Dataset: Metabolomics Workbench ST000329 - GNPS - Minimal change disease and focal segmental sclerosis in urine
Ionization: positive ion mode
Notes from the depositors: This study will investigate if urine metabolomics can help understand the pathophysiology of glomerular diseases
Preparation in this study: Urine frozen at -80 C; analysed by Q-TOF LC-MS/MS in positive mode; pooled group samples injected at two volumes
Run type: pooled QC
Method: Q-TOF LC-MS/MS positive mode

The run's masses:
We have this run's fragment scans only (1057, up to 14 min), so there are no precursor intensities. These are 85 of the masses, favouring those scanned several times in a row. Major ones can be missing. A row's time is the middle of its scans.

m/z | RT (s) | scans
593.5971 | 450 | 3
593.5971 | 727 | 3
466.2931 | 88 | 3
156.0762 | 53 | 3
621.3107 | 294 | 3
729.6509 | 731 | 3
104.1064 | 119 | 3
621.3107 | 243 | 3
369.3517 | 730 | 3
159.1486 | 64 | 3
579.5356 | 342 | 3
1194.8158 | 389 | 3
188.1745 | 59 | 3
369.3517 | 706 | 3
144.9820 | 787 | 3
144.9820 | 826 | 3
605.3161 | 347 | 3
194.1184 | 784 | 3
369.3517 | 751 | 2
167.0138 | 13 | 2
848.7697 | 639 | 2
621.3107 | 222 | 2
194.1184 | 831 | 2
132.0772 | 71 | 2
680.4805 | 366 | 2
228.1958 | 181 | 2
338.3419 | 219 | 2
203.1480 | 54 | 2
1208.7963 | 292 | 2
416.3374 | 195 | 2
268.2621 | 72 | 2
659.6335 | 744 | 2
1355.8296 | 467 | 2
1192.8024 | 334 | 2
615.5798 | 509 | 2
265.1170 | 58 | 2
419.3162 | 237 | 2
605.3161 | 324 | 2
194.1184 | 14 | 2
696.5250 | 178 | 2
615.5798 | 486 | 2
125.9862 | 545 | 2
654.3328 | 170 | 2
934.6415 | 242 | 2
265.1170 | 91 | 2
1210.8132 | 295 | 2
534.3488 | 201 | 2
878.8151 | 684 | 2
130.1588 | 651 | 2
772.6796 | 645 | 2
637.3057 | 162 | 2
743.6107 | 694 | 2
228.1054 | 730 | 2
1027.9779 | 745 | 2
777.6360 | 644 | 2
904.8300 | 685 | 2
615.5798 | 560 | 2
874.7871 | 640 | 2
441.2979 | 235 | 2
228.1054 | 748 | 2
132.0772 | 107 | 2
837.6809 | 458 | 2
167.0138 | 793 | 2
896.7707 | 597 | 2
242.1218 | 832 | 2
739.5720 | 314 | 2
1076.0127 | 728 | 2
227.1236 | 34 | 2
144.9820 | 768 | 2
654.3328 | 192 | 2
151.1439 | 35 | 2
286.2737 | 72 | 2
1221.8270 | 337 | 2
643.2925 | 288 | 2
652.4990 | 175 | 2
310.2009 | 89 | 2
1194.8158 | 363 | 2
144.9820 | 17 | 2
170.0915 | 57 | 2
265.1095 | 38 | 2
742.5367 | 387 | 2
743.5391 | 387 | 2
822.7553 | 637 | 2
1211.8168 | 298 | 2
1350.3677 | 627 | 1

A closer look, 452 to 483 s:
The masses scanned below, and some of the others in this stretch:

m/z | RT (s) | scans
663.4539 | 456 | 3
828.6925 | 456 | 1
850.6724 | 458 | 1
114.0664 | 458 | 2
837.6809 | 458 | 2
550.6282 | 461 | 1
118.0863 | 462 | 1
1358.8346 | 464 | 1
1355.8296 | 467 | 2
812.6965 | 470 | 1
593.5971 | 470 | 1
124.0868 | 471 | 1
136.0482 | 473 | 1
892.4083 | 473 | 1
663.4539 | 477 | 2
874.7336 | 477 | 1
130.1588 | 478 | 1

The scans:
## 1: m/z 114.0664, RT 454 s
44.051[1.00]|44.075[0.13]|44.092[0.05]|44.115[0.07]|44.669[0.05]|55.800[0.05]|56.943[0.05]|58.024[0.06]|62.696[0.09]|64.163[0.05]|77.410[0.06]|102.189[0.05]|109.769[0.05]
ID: Ion C4H8N3O+, likely [M+H]+ of C4H7N3O; structure open. Estimated probability 0.78.
Peak formulas, by exact mass: 44.051 = C2H6N+ loss of C2H2N2O
Candidates for C4H7N3O [M+H]+, with the chance of each: Creatinine, CN1CC(=O)NC1=N, p=48%; other, p=52%

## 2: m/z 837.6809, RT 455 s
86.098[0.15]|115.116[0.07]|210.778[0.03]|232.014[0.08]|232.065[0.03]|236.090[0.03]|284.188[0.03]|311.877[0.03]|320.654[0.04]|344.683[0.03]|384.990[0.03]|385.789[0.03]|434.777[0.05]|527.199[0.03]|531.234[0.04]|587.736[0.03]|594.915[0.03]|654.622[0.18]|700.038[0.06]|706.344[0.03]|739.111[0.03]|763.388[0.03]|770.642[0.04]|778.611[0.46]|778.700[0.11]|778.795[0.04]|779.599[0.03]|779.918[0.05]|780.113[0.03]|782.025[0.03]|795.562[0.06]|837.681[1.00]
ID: Best ion formula, uncertain: C47H95N2NaO6P+. Estimated probability 0.61.
Peak formulas, by exact mass: 778.611 = C44H86NNaO6P+ loss of C3H9N; 779.599 = C43H85N2NaO6P+ loss of C4H10; 837.681 = C47H95N2NaO6P+ (precursor)

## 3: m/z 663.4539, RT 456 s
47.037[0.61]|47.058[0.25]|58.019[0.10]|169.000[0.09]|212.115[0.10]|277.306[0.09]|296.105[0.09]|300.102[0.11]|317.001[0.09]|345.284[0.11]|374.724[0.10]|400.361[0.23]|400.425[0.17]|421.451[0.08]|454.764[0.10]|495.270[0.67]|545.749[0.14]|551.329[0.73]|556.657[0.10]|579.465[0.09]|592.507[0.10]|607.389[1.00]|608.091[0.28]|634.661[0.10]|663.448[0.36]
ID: [M+H]+ of C42H63O4P; best candidate, uncertain: Tris(2,4-di-tert-butylphenyl)phosphate, CC(C)(C)c1ccc(OP(=O)(Oc2ccc(C(C)(C)C)cc2C(C)(C)C)Oc2ccc(C(C)(C)C)cc2C(C)(C)C)c(C(C)(C)C)c1.

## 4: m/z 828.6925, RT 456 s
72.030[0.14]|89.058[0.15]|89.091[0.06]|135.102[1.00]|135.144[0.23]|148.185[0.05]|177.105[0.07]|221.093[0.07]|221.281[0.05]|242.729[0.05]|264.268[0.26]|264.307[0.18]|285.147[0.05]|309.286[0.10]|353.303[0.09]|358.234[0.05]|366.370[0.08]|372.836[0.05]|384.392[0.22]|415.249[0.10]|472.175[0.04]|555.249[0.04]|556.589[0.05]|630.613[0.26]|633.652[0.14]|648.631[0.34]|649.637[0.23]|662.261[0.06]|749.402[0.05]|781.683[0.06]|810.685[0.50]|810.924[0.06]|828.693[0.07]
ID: Ion C48H94NO9+, likely [M+H]+ of C48H93NO9; structure open. Estimated probability 0.81. Class: Sphingolipids.
Peak formulas, by exact mass: 135.102 = C6H15O3+; 264.268 = C18H34N+; 285.147 = C18H21O3+; 353.303 = C22H41O3+; 366.370 = C24H48NO+; 630.613 = C42H80NO2+; 633.652 = C43H85O2+; 648.631 = C42H82NO3+; 810.685 = C48H92NO8+ loss of H2O; 828.693 = C48H94NO9+ (precursor)

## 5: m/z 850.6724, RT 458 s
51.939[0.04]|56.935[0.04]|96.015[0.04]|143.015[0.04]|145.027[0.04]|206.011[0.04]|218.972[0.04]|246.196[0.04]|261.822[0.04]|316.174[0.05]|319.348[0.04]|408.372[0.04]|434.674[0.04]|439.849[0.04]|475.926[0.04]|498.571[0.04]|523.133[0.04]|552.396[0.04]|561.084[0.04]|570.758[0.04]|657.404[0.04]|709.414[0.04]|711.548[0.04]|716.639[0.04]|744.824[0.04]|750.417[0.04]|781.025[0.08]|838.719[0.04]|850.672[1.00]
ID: Comes out with scan 4, and the two masses fit one molecule, C48H93NO9, as [M+H]+ there and [M+Na]+ here. That would make the ion C48H93NNaO9+.

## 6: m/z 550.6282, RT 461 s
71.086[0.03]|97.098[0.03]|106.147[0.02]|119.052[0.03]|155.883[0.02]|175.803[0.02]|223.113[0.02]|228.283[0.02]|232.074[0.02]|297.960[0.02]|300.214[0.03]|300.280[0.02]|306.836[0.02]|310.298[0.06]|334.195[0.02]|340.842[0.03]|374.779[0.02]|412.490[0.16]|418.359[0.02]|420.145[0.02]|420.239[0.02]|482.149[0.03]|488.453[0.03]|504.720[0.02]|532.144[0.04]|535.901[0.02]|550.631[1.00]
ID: Best ion formula, uncertain: C38H80N+.

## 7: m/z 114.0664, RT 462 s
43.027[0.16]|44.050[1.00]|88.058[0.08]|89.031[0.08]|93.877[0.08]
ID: [M+H]+ of C4H7N3O; best candidate, uncertain: Creatinine, CN1CC(=O)NC1=N. Estimated probability 0.66.
Peak formulas, by exact mass: 44.050 = C2H6N+ loss of C2H2N2O
Candidates for C4H7N3O [M+H]+, with the chance of each: Creatinine, CN1CC(=O)NC1=N, p=66%; other, p=34%

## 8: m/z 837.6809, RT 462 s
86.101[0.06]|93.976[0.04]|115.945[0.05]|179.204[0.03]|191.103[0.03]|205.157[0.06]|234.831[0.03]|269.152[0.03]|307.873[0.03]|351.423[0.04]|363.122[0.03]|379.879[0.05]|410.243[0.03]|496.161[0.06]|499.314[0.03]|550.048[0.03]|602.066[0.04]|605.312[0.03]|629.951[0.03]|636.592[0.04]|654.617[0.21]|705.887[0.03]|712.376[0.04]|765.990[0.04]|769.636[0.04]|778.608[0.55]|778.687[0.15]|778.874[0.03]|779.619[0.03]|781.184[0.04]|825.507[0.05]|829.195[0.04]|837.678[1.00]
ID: Ion C47H95N2NaO6P+, likely [M+Na]+ of C47H95N2O6P; structure open. Estimated probability 0.75. Class: Sphingolipids.
Peak formulas, by exact mass: 499.314 = C25H49NaO6P+; 778.608 = C44H86NNaO6P+ loss of C3H9N; 837.678 = C47H95N2NaO6P+ (precursor)

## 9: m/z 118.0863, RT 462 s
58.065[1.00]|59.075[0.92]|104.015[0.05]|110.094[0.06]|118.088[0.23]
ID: Composition C5H12NO2+; not identified further. Estimated probability 0.99.
Peak formulas, by exact mass: 58.065 = C3H8N+ loss of C2H4O2

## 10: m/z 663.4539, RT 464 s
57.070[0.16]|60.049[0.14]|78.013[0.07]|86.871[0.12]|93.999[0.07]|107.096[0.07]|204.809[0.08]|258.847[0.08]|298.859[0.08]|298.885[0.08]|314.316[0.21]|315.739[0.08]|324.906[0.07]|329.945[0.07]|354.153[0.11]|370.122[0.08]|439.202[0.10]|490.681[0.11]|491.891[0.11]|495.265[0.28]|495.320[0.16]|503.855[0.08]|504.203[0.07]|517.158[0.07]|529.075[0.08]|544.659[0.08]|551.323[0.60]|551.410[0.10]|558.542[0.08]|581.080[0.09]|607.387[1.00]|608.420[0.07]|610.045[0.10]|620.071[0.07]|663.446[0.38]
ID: Ion C42H64O4P+, likely [M+H]+ of C42H63O4P; structure open. Estimated probability 0.83.
Peak formulas, by exact mass: 57.070 = C4H9+; 439.202 = C26H32O4P+; 495.265 = C30H40O4P+; 551.323 = C34H48O4P+; 607.387 = C38H56O4P+ loss of C4H8; 663.446 = C42H64O4P+ (precursor)
Candidates for C42H63O4P [M+H]+, with the chance of each: Tris(2,4-di-tert-butylphenyl)phosphate, CC(C)(C)c1ccc(OP(=O)(Oc2ccc(C(C)(C)C)cc2C(C)(C)C)Oc2ccc(C(C)(C)C)cc2C(C)(C)C)c(C(C)(C)C)c1, p=33%; other, p=67%

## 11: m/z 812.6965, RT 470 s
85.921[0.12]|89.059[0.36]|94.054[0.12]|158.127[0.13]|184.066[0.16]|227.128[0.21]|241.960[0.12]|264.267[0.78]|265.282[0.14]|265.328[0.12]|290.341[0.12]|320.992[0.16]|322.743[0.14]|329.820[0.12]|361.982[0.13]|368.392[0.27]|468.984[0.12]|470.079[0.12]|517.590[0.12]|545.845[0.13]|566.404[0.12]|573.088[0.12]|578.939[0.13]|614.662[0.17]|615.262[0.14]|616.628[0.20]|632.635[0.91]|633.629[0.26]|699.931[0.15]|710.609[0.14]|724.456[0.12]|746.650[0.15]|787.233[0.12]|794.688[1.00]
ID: Fragments are those of a hexosylceramide. Mass fits HexCer 18:1;O2/24:0, C48H93NO8, as [M+H]+.
Peak formulas, by exact mass: 227.128 = C12H19O4+; 264.267 = C18H34N+; 614.662 = C43H84N+; 632.635 = C42H82NO2+; 633.629 = C46H81+; 710.609 = C46H80NO4+; 746.650 = C43H88NO8+ loss of C5H6; 794.688 = C48H92NO7+ loss of H2O

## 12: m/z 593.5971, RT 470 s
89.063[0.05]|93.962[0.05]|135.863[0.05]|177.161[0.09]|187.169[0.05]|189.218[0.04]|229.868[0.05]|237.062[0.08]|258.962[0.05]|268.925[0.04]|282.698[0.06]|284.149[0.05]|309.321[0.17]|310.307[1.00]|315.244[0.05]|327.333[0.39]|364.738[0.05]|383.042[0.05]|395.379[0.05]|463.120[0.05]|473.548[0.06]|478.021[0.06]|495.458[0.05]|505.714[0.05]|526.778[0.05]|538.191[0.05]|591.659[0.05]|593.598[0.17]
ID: Ion C38H77N2O2+, likely [M+H]+ of C38H76N2O2; structure open. Estimated probability 0.75. Class: Fatty Acyls.
Peak formulas, by exact mass: 187.169 = C11H23O2+; 310.307 = C20H40NO+; 327.333 = C20H43N2O+; 593.598 = C38H77N2O2+ (precursor)
Candidates for C38H76N2O2 [M+H]+, with the chance of each: CCCCCCCCCCCCCCCCCC(=O)NCCNC(=O)CCCCCCCCCCCCCCCCC, p=38%; CC(C)CCCCCCCCCCCCCCC(=O)NCCNC(=O)CCCCCCCCCCCCCCC(C)C, p=15%; other, p=47%

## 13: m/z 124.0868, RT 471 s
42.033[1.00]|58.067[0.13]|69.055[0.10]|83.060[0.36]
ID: Composition C6H10N3+; not identified further. Estimated probability 1.00. Class: Organonitrogen compounds.
Peak formulas, by exact mass: 42.033 = C2H4N+ loss of C4H6N2; 83.060 = C4H7N2+ loss of C2H3N

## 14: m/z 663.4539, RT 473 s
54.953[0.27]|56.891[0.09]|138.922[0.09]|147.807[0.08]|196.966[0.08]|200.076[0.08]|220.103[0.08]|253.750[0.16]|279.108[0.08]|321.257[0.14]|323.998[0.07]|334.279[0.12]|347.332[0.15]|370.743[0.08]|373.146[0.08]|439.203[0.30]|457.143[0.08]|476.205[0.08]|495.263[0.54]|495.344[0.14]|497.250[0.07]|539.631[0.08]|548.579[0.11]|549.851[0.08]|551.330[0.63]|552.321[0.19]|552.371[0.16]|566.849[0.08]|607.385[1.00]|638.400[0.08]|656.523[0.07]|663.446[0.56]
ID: [M+H]+ of C42H63O4P; a weak lead is Tris(2,4-di-tert-butylphenyl)phosphate, CC(C)(C)c1ccc(OP(=O)(Oc2ccc(C(C)(C)C)cc2C(C)(C)C)Oc2ccc(C(C)(C)C)cc2C(C)(C)C)c(C(C)(C)C)c1 or something close to it. Estimated probability 0.65. Class: Organic phosphoric acids and derivatives.
Peak formulas, by exact mass: 347.332 = C24H43O+; 439.203 = C26H32O4P+; 495.263 = C30H40O4P+; 551.330 = C34H48O4P+; 607.385 = C38H56O4P+ loss of C4H8; 663.446 = C42H64O4P+ (precursor)
Candidates for C42H63O4P [M+H]+, with the chance of each: Tris(2,4-di-tert-butylphenyl)phosphate, CC(C)(C)c1ccc(OP(=O)(Oc2ccc(C(C)(C)C)cc2C(C)(C)C)Oc2ccc(C(C)(C)C)cc2C(C)(C)C)c(C(C)(C)C)c1, p=43%; other, p=57%

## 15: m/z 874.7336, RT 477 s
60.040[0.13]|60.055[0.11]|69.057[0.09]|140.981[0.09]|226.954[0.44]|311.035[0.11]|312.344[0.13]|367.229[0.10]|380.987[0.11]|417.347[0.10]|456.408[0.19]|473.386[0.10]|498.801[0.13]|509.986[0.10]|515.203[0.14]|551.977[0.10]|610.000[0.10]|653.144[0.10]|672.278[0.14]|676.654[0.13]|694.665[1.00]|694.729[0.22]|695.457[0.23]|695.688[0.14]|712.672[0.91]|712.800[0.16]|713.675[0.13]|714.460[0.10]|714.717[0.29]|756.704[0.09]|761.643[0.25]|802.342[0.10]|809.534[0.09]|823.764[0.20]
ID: Ion C50H100NO10+, likely [M+H]+ of C50H99NO10; structure open.

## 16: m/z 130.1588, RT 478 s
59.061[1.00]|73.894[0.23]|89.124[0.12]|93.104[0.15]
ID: Composition C8H20N+; not identified further. Much of the strong signal is not assigned to this ion.

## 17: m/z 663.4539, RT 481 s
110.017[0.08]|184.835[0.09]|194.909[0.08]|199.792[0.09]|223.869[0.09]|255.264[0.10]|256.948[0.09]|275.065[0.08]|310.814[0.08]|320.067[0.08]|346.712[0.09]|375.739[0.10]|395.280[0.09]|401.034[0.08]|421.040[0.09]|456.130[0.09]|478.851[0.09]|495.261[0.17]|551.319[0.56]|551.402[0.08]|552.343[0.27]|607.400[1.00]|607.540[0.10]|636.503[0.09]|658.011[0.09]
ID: Best ion formula, uncertain: C42H64O4P+. This scan alone may not settle the call. Much of the strong signal is not assigned to this ion.

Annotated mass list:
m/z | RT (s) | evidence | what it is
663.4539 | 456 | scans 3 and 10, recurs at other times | tentatively Tris(2,4-di-tert-butylphenyl)phosphate, C42H63O4P [M+H]+, usually a lab contaminant (perhaps background, or a peak's tail)
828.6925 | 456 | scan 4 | probably C48H93NO9 [M+H]+
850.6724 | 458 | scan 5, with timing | probably [M+Na]+ of the molecule that gives 828.6925 (C48H93NO9)
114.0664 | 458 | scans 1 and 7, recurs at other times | tentatively Creatinine, C4H7N3O [M+H]+ (perhaps background, or a peak's tail)
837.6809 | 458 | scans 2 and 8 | probably C47H95N2O6P [M+Na]+
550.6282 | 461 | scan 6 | tentatively C38H80N+
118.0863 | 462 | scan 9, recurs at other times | C5H12NO2+ (perhaps background, or a peak's tail)
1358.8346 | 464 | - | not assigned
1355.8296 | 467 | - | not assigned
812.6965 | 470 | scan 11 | HexCer 18:1;O2/24:0, C48H93NO8 [M+H]+
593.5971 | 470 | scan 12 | probably C38H76N2O2 [M+H]+
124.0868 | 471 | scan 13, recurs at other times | C6H10N3+ (perhaps background, or a peak's tail)
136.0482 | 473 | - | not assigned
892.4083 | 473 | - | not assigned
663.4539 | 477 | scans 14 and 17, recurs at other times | tentatively Tris(2,4-di-tert-butylphenyl)phosphate or an isomer, C42H63O4P [M+H]+, usually a lab contaminant (perhaps background, or a peak's tail)
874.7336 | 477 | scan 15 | probably C50H99NO10 [M+H]+
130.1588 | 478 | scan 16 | probably C8H20N+ (the spectrum may be mixed)

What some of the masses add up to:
- At 456 s, 2 masses probably come from one molecule, C48H93NO9: 828.6925 [M+H]+ and 850.6724 [M+Na]+.